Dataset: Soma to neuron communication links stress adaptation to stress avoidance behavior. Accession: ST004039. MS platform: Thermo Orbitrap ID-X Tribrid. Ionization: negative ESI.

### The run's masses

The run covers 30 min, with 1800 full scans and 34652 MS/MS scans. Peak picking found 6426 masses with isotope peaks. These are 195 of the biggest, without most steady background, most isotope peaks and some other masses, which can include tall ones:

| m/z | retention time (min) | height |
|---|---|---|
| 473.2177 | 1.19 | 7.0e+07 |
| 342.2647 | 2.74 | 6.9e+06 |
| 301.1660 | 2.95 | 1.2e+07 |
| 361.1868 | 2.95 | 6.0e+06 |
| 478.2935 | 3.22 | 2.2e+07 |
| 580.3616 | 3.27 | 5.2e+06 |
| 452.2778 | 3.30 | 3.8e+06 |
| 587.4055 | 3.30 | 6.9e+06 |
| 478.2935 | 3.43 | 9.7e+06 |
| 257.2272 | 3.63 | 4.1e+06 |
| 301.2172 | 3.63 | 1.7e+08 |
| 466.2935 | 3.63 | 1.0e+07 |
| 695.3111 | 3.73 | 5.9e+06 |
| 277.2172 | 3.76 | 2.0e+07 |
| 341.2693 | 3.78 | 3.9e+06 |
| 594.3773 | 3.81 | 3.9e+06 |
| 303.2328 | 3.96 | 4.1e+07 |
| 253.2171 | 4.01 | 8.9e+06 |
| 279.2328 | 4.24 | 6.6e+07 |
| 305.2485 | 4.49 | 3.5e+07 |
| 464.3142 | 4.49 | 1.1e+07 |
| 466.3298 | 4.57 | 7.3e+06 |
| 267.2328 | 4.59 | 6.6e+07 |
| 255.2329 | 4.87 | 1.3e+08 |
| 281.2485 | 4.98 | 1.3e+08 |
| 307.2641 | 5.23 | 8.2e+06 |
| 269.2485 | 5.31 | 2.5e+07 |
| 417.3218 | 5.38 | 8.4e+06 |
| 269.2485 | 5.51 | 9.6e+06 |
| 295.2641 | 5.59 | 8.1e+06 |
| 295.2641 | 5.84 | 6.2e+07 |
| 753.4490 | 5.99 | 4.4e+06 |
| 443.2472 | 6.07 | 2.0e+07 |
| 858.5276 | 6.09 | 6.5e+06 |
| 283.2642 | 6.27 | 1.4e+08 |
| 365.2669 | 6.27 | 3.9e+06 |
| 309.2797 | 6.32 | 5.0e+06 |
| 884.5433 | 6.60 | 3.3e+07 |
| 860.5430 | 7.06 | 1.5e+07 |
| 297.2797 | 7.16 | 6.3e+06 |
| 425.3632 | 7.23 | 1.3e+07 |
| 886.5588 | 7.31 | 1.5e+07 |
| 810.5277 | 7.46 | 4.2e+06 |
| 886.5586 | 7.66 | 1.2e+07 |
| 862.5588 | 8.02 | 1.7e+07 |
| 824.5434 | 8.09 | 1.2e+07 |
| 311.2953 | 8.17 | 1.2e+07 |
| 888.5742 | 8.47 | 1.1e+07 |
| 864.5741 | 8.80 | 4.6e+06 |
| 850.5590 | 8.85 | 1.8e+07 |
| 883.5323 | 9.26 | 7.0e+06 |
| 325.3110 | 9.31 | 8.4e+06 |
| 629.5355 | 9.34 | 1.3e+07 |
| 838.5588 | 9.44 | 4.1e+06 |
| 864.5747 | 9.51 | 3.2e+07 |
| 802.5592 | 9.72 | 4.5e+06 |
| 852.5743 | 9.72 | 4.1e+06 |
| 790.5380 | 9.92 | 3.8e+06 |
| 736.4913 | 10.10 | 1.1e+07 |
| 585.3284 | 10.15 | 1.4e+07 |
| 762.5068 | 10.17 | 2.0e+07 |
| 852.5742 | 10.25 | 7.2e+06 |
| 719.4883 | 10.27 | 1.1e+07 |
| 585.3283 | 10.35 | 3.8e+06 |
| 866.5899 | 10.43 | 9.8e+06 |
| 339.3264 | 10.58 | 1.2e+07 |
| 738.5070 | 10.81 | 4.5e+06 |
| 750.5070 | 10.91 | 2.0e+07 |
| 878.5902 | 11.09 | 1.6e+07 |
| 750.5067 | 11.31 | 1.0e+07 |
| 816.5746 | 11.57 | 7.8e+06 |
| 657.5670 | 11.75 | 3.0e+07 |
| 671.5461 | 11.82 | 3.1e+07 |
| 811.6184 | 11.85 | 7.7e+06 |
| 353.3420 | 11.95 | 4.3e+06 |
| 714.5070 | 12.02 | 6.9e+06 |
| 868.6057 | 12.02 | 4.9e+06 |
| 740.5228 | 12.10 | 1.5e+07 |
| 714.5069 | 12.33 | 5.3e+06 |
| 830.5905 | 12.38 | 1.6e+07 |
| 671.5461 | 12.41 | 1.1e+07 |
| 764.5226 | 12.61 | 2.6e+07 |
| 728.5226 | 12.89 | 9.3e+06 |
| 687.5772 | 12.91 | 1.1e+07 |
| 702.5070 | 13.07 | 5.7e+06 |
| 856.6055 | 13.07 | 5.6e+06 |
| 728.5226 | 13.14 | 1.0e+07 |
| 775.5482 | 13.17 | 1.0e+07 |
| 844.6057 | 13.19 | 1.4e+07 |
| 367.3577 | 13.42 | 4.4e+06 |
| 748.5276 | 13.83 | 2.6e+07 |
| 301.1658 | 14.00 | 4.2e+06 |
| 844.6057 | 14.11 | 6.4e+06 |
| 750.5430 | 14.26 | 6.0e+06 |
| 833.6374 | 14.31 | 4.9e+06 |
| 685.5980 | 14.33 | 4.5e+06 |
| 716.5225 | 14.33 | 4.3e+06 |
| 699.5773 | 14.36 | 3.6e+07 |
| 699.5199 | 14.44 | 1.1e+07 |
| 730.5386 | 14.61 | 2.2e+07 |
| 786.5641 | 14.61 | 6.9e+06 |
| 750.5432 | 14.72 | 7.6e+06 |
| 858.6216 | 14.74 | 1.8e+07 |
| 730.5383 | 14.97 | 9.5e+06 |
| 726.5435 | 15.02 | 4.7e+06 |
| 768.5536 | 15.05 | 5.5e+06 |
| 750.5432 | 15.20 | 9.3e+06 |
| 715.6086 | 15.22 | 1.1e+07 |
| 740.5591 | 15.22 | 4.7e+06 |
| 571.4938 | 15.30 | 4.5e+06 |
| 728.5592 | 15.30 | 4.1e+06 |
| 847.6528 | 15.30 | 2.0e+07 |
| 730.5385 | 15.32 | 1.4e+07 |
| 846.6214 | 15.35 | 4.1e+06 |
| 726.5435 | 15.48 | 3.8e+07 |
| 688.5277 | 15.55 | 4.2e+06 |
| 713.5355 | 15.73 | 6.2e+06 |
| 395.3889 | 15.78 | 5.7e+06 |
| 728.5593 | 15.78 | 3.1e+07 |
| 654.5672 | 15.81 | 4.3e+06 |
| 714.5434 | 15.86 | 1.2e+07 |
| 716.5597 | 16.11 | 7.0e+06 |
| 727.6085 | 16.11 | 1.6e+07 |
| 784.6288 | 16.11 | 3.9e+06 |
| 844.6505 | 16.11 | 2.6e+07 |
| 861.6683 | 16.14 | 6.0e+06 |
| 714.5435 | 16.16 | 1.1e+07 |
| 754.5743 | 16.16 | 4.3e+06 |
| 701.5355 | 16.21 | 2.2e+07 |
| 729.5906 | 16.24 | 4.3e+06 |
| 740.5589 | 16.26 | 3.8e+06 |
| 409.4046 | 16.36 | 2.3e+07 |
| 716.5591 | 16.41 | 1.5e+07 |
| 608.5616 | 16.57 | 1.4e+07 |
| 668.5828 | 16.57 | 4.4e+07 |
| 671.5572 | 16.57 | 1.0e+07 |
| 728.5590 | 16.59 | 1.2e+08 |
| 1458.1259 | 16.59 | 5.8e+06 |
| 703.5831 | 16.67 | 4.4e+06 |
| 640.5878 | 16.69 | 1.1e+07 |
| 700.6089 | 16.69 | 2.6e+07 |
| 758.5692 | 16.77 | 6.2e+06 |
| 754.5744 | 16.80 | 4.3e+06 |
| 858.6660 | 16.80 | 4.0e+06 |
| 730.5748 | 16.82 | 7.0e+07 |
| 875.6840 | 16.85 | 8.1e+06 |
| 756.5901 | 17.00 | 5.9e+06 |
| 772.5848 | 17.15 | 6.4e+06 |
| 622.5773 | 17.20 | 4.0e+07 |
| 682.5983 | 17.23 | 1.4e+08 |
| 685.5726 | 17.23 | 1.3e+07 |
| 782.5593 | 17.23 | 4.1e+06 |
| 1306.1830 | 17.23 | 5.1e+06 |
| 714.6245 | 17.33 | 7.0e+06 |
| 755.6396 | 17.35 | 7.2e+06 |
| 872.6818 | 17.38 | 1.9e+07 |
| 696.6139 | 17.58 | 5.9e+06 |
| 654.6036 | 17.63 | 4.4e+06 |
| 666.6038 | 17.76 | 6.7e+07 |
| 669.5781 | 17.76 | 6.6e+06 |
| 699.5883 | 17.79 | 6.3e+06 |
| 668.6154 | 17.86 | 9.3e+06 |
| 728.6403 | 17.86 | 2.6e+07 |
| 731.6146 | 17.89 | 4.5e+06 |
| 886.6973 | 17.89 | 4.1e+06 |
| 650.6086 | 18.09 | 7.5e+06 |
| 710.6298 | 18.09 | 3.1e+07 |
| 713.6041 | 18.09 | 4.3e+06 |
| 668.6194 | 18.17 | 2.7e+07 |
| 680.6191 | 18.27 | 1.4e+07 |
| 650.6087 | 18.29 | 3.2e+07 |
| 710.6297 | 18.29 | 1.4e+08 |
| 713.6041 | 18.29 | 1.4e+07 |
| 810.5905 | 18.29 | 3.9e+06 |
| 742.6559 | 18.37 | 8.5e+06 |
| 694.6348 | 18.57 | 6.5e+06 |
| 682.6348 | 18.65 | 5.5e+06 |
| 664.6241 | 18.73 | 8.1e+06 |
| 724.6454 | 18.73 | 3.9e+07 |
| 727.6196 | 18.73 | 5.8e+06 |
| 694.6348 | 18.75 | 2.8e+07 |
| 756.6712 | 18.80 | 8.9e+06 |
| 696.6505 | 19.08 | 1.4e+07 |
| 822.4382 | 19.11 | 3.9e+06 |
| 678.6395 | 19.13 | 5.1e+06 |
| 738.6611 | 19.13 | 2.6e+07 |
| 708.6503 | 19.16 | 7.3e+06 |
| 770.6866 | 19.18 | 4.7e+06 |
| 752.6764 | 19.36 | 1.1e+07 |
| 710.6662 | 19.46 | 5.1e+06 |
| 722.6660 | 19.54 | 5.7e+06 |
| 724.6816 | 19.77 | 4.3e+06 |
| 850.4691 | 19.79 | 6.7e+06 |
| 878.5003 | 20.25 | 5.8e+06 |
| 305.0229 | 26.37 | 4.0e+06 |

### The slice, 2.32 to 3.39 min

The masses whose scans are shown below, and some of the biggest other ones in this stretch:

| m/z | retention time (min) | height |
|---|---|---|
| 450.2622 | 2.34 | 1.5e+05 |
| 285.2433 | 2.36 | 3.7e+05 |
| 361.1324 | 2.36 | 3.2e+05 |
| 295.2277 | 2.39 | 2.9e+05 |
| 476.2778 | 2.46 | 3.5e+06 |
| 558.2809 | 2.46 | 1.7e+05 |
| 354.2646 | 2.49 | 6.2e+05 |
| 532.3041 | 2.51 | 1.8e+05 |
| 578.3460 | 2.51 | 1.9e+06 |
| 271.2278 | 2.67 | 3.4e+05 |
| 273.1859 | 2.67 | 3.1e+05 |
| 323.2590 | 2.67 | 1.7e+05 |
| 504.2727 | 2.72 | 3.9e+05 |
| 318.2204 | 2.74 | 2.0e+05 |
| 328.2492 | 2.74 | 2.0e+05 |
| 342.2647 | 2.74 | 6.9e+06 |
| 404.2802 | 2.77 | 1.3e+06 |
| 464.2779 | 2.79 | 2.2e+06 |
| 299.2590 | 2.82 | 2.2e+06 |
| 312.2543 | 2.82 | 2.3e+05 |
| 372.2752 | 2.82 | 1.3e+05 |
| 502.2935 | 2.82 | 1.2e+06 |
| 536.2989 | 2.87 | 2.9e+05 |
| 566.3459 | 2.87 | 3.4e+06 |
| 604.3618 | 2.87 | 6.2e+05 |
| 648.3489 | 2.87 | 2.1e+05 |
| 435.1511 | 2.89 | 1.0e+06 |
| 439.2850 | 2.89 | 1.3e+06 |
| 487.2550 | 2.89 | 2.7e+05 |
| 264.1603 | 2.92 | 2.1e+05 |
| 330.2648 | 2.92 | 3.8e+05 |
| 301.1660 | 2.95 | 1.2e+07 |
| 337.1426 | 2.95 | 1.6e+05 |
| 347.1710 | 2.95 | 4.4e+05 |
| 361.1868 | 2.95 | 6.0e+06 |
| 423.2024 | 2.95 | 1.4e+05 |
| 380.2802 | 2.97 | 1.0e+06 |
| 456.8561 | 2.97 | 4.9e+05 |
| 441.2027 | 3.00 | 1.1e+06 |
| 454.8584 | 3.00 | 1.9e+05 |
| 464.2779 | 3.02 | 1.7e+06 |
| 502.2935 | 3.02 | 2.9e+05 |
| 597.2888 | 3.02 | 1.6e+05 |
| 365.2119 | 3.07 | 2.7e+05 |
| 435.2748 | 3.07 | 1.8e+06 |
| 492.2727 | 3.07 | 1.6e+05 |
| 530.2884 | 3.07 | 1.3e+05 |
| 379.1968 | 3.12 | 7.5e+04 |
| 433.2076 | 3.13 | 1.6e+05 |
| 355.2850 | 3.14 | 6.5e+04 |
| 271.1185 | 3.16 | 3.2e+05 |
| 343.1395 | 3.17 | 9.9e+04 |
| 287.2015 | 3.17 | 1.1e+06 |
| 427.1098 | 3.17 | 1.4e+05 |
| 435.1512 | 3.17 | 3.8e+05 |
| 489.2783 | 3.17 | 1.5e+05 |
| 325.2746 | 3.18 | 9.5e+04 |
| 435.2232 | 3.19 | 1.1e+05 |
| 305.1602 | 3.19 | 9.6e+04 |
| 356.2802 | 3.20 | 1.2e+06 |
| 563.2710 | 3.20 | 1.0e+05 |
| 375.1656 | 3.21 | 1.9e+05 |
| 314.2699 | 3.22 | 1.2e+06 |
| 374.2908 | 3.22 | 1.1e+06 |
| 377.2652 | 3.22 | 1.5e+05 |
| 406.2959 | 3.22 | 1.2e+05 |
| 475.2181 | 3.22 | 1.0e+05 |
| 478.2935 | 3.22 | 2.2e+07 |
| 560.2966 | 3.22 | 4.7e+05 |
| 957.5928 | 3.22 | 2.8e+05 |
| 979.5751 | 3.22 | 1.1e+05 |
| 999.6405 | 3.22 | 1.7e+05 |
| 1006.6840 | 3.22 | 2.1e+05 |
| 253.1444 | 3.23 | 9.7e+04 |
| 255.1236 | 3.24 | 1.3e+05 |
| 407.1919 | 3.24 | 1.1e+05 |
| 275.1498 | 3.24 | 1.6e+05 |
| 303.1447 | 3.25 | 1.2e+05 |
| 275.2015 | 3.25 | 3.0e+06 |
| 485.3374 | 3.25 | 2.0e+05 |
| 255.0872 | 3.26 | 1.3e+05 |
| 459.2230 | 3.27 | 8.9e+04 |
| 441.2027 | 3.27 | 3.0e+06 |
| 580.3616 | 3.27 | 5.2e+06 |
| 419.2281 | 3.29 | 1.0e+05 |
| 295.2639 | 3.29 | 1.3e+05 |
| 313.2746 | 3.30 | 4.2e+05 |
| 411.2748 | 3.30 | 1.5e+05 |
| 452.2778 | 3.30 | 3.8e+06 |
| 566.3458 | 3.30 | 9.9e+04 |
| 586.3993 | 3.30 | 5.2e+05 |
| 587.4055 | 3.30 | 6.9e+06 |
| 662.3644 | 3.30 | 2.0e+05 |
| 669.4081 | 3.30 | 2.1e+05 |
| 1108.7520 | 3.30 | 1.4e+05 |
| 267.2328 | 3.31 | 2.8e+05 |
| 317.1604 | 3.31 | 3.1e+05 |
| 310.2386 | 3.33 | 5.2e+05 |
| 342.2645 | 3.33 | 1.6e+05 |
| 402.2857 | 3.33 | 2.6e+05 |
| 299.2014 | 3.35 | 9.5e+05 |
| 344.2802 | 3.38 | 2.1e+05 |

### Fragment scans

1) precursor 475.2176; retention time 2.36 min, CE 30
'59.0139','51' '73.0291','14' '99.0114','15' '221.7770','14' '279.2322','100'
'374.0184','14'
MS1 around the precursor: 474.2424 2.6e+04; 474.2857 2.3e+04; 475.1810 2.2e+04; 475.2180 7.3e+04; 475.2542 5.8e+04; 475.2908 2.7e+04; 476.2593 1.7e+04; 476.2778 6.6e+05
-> Tentative composition C22H35O11-. Another ion of the same compound would help confirm this. Confidence 0.79. The spectrum may be mixed.

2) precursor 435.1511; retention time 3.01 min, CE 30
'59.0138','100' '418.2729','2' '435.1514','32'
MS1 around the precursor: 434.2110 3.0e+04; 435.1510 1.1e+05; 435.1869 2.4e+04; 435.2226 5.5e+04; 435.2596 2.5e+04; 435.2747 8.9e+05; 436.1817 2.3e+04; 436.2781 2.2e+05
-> Formula candidates: C19H23N4O8-, score 0.14. The spectrum may be mixed.

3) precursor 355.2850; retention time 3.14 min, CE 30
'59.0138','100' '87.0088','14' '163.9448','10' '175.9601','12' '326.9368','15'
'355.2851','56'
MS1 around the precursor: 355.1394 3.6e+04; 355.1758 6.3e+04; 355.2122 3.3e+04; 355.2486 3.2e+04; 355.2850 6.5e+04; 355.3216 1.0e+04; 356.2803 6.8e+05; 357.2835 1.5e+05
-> The ion is C21H39O4-. Confidence 0.96.

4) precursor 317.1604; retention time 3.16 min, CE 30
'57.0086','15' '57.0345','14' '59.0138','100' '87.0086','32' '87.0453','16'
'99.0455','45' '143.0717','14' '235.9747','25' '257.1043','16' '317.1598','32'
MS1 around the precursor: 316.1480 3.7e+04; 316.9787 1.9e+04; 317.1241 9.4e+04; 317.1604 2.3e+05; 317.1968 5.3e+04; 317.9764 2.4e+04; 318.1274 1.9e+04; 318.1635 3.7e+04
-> Tentative composition C15H25O7-. Confidence 0.84.

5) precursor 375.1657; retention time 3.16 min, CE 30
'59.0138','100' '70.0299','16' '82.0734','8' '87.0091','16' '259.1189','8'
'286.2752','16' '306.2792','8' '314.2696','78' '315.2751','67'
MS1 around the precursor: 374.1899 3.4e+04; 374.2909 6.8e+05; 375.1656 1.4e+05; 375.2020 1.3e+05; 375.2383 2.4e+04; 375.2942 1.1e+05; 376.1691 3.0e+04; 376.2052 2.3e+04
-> The ion is C17H27O9-. A better scan would help confirm this. Much of the strong signal is not assigned to this ion. The spectrum may be mixed.

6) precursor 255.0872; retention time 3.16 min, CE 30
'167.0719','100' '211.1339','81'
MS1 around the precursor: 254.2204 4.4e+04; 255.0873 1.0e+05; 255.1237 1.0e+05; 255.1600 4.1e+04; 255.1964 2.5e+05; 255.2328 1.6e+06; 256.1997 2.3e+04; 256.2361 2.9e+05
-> The ion is C12H15O6-. A better scan would help confirm this. Confidence 0.97. The spectrum may be mixed.
Chance of each structure for C12H16O6 [M-H]-:
2-acetyloxybicyclo[2.2.2]octane-1,2-dicarboxylic acid, CC(=O)OC1(C(=O)O)CC2CCC1(C(=O)O)CC2 0.08
2,3-bis(2-ethenoxyethyl)but-2-enedioic acid, C=COCCC(C(=O)O)=C(CCOC=C)C(=O)O 0.05
O=C1C(O)C(O)C(O)C(=O)C1C1CCC2OC2C1 0.04
C=C(O)C(=O)OC(C=C(C)C(=O)O)C1CCCO1 0.04
other 0.79

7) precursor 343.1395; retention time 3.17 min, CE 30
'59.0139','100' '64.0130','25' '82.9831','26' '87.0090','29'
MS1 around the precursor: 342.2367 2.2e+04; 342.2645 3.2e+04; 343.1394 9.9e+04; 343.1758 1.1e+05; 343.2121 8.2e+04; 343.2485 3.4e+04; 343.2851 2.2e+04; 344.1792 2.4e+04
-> Tentative composition C16H23O8-. Confidence 0.84. The spectrum may be mixed.

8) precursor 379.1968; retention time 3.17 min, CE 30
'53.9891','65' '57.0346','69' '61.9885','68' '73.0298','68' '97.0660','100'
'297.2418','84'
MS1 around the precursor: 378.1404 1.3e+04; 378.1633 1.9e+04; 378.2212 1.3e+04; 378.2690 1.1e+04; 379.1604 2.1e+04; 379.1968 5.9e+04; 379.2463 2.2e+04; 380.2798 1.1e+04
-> Tentative composition C17H31O9-. Confidence 0.61.

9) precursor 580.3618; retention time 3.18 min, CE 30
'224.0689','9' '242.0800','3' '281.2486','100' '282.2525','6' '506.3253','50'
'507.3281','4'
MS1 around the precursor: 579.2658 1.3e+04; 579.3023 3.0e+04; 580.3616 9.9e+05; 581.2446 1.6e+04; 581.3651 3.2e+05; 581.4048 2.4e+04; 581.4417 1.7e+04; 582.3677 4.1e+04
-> A weak lead: LPC 18:1, C26H52NO7P, [M+CH3COO]-. Confidence 0.58.

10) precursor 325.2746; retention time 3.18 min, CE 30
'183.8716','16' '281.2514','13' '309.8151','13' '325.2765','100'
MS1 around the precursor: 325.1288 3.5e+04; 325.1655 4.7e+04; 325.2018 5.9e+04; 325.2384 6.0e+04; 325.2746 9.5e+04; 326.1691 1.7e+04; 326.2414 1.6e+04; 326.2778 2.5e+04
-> The ion is C20H37O3-. A better scan would help confirm this. The spectrum may be mixed.

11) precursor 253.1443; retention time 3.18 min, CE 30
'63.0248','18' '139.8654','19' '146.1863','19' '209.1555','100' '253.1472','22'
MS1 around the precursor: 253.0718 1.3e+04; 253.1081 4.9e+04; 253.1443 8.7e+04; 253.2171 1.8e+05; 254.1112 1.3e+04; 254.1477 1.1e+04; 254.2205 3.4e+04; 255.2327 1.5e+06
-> Neutral losses: CO2 to 209.1555. Tentative composition C14H21O4-. Confidence 0.89. The spectrum may be mixed.

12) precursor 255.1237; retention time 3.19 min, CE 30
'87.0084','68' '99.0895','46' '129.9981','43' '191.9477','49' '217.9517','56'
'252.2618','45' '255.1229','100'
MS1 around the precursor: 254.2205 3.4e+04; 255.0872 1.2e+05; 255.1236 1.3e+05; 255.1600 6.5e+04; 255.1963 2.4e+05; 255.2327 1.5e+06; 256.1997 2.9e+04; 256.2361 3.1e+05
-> The ion is C13H19O5-. A better scan would help confirm this. The spectrum may be mixed.

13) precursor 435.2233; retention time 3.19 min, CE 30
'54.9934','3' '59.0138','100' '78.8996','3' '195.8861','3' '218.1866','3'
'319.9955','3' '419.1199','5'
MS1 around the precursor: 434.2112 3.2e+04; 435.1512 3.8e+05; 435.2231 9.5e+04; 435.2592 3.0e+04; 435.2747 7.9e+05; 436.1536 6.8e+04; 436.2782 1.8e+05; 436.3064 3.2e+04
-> The ion is C20H35O10-. A better scan would help confirm this. Confidence 0.94. The spectrum may be mixed.

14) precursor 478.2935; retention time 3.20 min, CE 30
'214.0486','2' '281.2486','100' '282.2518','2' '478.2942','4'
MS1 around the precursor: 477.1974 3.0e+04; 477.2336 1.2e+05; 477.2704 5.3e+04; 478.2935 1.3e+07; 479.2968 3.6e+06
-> The ion is C23H45NO7P-. Confidence 1.00. Likely class: Glycerophospholipids. May be an in-source fragment.

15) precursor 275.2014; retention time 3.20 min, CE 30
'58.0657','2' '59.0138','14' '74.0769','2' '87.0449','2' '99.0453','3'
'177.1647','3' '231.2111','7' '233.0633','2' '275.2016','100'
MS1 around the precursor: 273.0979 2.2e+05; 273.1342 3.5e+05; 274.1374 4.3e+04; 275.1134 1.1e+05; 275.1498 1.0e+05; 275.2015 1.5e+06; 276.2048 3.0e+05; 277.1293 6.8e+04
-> The ion is C18H27O2-. Confidence 1.00.

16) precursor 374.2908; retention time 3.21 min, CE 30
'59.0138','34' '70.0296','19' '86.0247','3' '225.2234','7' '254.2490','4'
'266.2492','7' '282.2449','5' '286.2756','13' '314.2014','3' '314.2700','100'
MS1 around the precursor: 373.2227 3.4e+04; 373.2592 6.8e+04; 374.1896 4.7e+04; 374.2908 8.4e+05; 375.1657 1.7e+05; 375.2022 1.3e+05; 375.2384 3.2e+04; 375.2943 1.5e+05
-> The ion is C20H40NO5-. Confidence 1.00. Likely class: Carboxylic acids and derivatives.

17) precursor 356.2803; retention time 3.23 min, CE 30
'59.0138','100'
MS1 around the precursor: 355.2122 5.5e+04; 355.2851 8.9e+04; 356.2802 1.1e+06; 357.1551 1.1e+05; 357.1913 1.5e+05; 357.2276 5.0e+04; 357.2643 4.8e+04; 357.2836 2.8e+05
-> The ion is C20H38NO4-. Confidence 0.93.

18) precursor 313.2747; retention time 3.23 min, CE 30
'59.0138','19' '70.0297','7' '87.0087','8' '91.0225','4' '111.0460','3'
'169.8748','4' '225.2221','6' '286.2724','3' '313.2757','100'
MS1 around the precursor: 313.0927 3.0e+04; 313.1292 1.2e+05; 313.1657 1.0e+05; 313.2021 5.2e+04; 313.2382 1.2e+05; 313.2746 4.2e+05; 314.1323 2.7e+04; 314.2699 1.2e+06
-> Tentative composition C19H37O3-. A better scan would help confirm this. Confidence 0.83. The spectrum may be mixed.

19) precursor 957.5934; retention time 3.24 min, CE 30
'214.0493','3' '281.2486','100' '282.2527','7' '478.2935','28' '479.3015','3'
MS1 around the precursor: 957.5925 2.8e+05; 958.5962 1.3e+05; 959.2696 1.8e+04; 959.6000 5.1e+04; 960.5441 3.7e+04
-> Appears at about the same time as scan 14, and together they fit one molecule, C23H46NO7P, as [M-H]- there and [2M-H]- here. That would make the ion C46H91N2O14P2-.

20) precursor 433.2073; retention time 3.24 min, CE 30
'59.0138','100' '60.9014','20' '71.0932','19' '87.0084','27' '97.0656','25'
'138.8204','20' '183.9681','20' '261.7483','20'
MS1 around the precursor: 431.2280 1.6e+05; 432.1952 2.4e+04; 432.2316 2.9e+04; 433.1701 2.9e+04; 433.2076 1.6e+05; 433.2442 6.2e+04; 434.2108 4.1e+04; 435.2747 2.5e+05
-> The ion is C20H33O10-. A better scan would help confirm this. Confidence 0.95.

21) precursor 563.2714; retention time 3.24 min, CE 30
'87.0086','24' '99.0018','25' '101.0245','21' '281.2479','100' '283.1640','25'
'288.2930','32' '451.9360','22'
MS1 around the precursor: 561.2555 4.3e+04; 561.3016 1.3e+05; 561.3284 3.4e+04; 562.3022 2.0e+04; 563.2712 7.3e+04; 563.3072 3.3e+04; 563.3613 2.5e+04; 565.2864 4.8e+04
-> No confident match or formula.

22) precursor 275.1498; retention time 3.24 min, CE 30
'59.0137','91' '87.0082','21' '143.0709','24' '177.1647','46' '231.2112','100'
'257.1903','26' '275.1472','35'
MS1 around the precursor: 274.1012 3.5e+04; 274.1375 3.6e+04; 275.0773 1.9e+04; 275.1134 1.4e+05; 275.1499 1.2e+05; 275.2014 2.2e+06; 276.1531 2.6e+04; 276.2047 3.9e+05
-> The ion is C13H23O6-. A better scan would help confirm this. The spectrum may be mixed.

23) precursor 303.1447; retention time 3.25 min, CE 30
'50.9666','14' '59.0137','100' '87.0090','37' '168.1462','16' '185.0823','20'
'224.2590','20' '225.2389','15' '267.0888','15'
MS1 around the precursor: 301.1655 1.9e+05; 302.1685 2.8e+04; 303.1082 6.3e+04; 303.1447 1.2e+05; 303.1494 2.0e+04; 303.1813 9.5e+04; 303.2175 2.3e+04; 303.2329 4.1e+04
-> Assigned ions: 87.0090 C3H3O3-, 59.0137 C2H3O2-. Tentative composition C14H23O7-. Confidence 0.62. The spectrum may be mixed.

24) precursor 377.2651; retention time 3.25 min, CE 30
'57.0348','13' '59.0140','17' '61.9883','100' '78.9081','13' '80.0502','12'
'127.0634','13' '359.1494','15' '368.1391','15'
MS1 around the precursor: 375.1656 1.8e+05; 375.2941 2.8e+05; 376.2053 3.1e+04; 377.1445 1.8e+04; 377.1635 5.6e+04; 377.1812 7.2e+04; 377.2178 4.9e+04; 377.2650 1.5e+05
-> Elutes with scan 16, and together they fit one molecule, C18H37NO3, as [M+CH3COO]- there and [M+NO3]- here. From this scan alone: Formula candidates: C18H37N2O6-, score 0.78. The spectrum may be mixed.

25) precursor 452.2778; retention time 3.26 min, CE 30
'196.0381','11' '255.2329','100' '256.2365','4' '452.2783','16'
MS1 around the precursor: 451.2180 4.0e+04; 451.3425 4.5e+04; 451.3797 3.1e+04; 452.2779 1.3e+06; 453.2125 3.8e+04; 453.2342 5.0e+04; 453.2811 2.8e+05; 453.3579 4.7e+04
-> [M-H]- of LPE 16:0, C21H44NO7P (rule-based lipid annotation).

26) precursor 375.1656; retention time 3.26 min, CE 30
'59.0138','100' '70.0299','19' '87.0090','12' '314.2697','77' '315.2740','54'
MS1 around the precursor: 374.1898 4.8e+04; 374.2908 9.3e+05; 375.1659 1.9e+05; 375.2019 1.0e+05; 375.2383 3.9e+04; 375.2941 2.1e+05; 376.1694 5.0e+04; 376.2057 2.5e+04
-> The ion is C17H27O9-. A better scan would help confirm this. Much of the strong signal is not assigned to this ion. The spectrum may be mixed.

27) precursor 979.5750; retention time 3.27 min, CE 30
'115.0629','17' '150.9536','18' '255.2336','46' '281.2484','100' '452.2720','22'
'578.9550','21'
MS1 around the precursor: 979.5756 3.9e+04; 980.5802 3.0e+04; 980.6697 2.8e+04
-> Appears at about the same time as scan 14, and together they fit one molecule, C23H46NO7P, as [M-H]- there and [2M+Na-2H]- here. So this ion is probably C46H90N2NaO14P2-.

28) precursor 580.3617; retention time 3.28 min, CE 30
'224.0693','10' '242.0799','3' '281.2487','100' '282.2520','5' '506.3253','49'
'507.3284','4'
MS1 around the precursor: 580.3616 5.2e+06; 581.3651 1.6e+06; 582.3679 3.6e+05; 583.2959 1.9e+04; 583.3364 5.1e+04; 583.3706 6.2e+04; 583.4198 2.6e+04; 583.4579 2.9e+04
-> Assigned ions: 506.3253 C25H49NO7P-, 281.2487 C18H33O2-, 224.0693 C7H15NO5P-. A weak lead: LPC 18:1, C26H52NO7P, [M+CH3COO]-. Confidence 0.58.

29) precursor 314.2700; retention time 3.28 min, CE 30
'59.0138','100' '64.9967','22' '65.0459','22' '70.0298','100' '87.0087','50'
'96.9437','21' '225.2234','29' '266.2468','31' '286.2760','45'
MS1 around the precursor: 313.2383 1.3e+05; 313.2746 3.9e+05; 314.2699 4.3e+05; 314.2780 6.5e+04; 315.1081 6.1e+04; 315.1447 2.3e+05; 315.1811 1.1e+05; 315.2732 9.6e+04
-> Comes out with scan 16, and the two masses fit one molecule, C18H37NO3, as [M+CH3COO]- there and [M-H]- here. From this scan alone: Neutral losses: CO to 286.2760. Formula candidates: C18H36NO3-, score 0.61. Top candidate: [M-H]- of C18H37NO3.

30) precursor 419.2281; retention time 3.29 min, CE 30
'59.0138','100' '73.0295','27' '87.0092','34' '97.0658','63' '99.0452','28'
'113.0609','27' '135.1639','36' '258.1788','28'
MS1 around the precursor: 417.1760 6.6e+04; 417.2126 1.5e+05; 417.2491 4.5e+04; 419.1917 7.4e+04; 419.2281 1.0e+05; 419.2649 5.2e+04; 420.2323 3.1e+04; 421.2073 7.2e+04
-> Tentative composition C20H35O9-. Confidence 0.74. The spectrum may be mixed.

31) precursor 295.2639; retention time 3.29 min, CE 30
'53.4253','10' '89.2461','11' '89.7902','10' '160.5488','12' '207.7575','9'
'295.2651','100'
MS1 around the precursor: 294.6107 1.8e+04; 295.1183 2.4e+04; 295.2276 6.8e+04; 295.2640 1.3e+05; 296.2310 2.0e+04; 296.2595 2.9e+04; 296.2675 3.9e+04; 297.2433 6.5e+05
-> Tentative composition C19H35O2-. A better scan would help confirm this.

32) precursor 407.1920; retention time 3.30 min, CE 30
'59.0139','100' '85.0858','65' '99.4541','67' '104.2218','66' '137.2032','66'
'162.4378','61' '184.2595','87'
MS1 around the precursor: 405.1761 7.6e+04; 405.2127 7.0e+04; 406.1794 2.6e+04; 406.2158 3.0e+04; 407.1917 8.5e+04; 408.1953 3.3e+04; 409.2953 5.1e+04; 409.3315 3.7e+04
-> The ion is C18H31O10-. A better scan would help confirm this. Much of the strong signal is not assigned to this ion.

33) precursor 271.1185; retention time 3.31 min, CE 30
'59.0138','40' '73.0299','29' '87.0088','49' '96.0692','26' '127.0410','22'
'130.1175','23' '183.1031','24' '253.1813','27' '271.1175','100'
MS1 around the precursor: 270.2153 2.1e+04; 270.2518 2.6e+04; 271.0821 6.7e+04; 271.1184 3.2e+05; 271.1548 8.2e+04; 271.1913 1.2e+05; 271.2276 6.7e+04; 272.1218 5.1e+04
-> Tentative composition C13H19O6-. A better scan would help confirm this. Confidence 0.88. The spectrum may be mixed.

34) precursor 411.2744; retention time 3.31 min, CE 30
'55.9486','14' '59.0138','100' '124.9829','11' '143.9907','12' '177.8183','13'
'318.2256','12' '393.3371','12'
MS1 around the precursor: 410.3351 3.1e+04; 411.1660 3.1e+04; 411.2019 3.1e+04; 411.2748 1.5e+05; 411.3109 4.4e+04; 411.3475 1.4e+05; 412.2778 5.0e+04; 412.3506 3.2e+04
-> Tentative composition C23H39O6-. Confidence 0.60. The spectrum may be mixed.

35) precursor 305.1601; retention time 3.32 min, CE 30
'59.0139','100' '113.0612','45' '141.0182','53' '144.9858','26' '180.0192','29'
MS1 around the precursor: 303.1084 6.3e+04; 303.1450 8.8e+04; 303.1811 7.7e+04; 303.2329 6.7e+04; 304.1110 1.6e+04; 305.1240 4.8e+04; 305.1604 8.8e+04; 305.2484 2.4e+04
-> Assigned product ions: 113.0612 C6H9O2-, 59.0139 C2H3O2-. Tentative composition C14H25O7-. Confidence 0.77.

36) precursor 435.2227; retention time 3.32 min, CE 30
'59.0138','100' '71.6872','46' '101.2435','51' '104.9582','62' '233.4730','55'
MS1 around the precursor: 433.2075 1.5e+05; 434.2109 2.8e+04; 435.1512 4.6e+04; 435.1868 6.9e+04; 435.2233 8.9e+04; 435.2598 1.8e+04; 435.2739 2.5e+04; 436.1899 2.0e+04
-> The ion is C20H35O10-. A better scan would help confirm this. The spectrum may be mixed.

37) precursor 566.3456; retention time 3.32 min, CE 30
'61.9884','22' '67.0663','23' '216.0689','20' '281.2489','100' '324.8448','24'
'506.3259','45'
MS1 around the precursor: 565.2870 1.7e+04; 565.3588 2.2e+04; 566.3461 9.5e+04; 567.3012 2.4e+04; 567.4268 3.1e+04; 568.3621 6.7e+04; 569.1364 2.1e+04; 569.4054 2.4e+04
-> Elutes with scan 9, and together they fit one molecule, C26H52NO7P, as [M+CH3COO]- there and [M+HCOO]- here. Level 3: LPC 18:1 | C26H52NO7P | [M+HCOO]-.

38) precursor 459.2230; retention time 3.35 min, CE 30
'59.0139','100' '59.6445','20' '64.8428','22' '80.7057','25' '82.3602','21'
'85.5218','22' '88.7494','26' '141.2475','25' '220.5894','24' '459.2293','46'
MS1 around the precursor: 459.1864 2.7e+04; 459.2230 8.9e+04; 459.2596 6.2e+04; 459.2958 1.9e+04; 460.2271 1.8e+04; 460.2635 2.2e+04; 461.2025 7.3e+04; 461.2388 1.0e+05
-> Tentative composition C22H35O10-. Another ion of the same compound would help confirm this. Much of the strong signal is not assigned to this ion. The spectrum may be mixed.

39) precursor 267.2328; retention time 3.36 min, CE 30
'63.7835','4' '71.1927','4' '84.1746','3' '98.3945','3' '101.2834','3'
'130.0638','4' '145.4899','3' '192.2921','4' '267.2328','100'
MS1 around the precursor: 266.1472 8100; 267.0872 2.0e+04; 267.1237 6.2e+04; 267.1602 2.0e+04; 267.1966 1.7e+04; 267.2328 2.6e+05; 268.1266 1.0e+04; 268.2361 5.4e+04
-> Tentative composition C17H31O2-. A better scan would help confirm this.

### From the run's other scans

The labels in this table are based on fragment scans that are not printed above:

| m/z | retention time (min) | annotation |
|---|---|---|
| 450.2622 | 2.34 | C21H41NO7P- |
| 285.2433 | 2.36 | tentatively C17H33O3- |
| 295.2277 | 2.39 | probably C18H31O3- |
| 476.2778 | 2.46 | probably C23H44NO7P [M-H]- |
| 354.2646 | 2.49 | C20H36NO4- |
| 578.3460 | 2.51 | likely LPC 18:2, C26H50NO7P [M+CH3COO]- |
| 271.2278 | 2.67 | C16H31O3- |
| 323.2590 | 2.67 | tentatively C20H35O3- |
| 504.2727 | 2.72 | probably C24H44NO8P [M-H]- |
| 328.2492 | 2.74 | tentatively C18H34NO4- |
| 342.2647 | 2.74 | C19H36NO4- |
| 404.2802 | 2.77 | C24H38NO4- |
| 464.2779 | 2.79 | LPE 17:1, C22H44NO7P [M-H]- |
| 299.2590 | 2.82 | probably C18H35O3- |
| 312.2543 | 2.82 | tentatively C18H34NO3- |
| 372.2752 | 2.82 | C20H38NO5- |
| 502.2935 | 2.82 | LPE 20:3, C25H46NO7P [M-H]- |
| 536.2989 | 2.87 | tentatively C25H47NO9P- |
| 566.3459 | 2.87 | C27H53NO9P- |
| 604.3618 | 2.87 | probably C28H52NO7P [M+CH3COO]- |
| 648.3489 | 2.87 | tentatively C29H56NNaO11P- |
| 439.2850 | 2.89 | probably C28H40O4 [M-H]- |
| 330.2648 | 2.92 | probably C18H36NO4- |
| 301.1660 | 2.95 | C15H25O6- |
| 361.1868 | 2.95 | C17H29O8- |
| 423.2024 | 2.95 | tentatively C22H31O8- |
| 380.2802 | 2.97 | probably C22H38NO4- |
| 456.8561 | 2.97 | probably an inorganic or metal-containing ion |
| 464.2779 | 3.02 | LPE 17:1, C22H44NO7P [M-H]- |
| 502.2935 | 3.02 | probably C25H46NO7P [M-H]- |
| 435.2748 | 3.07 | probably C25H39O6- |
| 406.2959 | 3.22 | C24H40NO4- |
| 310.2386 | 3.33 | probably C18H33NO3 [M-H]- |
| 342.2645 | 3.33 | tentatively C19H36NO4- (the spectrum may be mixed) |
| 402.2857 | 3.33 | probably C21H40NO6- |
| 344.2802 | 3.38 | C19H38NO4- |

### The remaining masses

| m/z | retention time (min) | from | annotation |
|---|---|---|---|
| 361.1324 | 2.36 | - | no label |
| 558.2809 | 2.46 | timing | probably [M-H+CH3COONa]- of the molecule that gives 476.2778 (C23H44NO7P) |
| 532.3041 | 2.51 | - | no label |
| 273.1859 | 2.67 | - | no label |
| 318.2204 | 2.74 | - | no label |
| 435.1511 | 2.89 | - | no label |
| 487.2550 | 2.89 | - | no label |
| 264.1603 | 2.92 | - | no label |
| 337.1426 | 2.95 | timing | probably [M+Cl]- of the molecule that gives 301.1660 (C15H26O6) |
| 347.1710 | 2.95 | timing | probably [M+HCOO]- of the molecule that gives 301.1660 (C15H26O6) |
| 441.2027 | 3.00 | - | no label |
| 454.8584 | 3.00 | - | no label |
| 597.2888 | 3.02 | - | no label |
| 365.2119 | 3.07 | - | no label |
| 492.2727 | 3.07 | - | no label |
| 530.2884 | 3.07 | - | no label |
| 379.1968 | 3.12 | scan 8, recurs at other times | tentatively C17H31O9- (perhaps background, or a peak's tail) |
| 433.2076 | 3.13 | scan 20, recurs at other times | probably C20H33O10- (perhaps background, or a peak's tail) |
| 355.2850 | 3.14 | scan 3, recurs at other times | C21H39O4- (perhaps background, or a peak's tail) |
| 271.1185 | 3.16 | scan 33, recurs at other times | tentatively C13H19O6- (the spectrum may be mixed) (perhaps background, or a peak's tail) |
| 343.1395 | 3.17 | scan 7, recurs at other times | tentatively C16H23O8- (the spectrum may be mixed) (perhaps background, or a peak's tail) |
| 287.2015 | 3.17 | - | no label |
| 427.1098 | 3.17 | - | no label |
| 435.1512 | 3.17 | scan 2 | no label |
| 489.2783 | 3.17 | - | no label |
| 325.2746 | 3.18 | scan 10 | probably C20H37O3- (the spectrum may be mixed) |
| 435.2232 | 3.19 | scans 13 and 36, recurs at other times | probably C20H35O10- (the spectrum may be mixed) (perhaps background, or a peak's tail) |
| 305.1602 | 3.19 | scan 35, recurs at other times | tentatively C14H25O7- (perhaps background, or a peak's tail) |
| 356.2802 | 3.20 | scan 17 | C20H38NO4- |
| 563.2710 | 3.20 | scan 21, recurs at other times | no label (perhaps background, or a peak's tail) |
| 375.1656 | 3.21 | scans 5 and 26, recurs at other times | probably C17H27O9- (the spectrum may be mixed) (perhaps background, or a peak's tail) |
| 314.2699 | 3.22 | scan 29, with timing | probably [M-H]- of the molecule that gives 374.2908 (C18H37NO3) |
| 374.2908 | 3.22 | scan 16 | C20H40NO5-, which with 314.2699 and 377.2652 fits [M+CH3COO]- of C18H37NO3 |
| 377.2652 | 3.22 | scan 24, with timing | probably [M+NO3]- of the molecule that gives 374.2908 (C18H37NO3) |
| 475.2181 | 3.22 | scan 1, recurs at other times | tentatively C22H35O11- (the spectrum may be mixed) (perhaps background, or a peak's tail) |
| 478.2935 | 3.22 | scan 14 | C23H45NO7P-, which with 560.2966, 957.5928 and 979.5751 fits [M-H]- of C23H46NO7P |
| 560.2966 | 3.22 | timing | probably [M-H+CH3COONa]- of the molecule that gives 478.2935 (C23H46NO7P) |
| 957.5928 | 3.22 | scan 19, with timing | probably [2M-H]- of the molecule that gives 478.2935 (C23H46NO7P) |
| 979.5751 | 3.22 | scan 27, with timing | probably [2M+Na-2H]- of the molecule that gives 478.2935 (C23H46NO7P) |
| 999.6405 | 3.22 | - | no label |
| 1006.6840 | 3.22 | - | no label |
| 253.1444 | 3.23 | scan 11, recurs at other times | tentatively C14H21O4- (the spectrum may be mixed) (perhaps background, or a peak's tail) |
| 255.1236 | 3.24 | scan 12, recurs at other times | probably C13H19O5- (the spectrum may be mixed) (perhaps background, or a peak's tail) |
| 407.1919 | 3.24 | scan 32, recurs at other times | probably C18H31O10- (the spectrum may be mixed) (perhaps background, or a peak's tail) |
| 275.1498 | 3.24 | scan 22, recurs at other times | probably C13H23O6- (the spectrum may be mixed) (perhaps background, or a peak's tail) |
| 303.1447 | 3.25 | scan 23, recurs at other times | tentatively C14H23O7- (the spectrum may be mixed) (perhaps background, or a peak's tail) |
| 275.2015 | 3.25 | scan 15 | C18H27O2- |
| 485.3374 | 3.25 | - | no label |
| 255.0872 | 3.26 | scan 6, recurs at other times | probably C12H15O6- (the spectrum may be mixed) (perhaps background, or a peak's tail) |
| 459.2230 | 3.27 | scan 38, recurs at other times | tentatively C22H35O10- (the spectrum may be mixed) (perhaps background, or a peak's tail) |
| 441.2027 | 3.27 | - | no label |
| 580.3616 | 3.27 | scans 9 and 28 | tentatively LPC 18:1, C26H52NO7P [M+CH3COO]- |
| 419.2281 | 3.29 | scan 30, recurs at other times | tentatively C20H35O9- (the spectrum may be mixed) (perhaps background, or a peak's tail) |
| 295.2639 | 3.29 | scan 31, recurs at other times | tentatively C19H35O2- (perhaps background, or a peak's tail) |
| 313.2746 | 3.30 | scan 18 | tentatively C19H37O3- (the spectrum may be mixed) |
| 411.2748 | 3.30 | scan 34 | tentatively C23H39O6- (the spectrum may be mixed) |
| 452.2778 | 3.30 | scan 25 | LPE 16:0, C21H44NO7P [M-H]- |
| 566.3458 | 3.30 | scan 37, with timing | probably [M+HCOO]- of the molecule that gives 580.3616 (tentatively LPC 18:1) |
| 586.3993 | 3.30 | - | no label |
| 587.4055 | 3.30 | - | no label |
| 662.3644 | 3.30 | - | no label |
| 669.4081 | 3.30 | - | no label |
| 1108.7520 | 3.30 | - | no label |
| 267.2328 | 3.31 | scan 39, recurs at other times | tentatively C17H31O2- (perhaps background, or a peak's tail) |
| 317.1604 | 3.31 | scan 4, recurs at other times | tentatively C15H25O7- (perhaps background, or a peak's tail) |
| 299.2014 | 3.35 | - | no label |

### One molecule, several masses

- At 2.46 min, 2 masses probably come from one molecule, C23H44NO7P: 476.2778 [M-H]- and 558.2809 [M-H+CH3COONa]-.
- At 2.95 min, 3 masses probably come from one molecule, C15H26O6: 301.1660 [M-H]-, 347.1710 [M+HCOO]- and 337.1426 [M+Cl]-.
- At 3.22 min, 4 masses probably come from one molecule, C23H46NO7P: 478.2935 [M-H]-, 560.2966 [M-H+CH3COONa]-, 957.5928 [2M-H]- and 979.5751 [2M+Na-2H]-.
- At 3.22 min, 3 masses probably come from one molecule, C18H37NO3: 374.2908 [M+CH3COO]-, 314.2699 [M-H]- and 377.2652 [M+NO3]-.
- At 3.27 min, 2 masses probably come from one molecule, tentatively LPC 18:1 (C26H52NO7P): 580.3616 [M+CH3COO]- and 566.3458 [M+HCOO]-.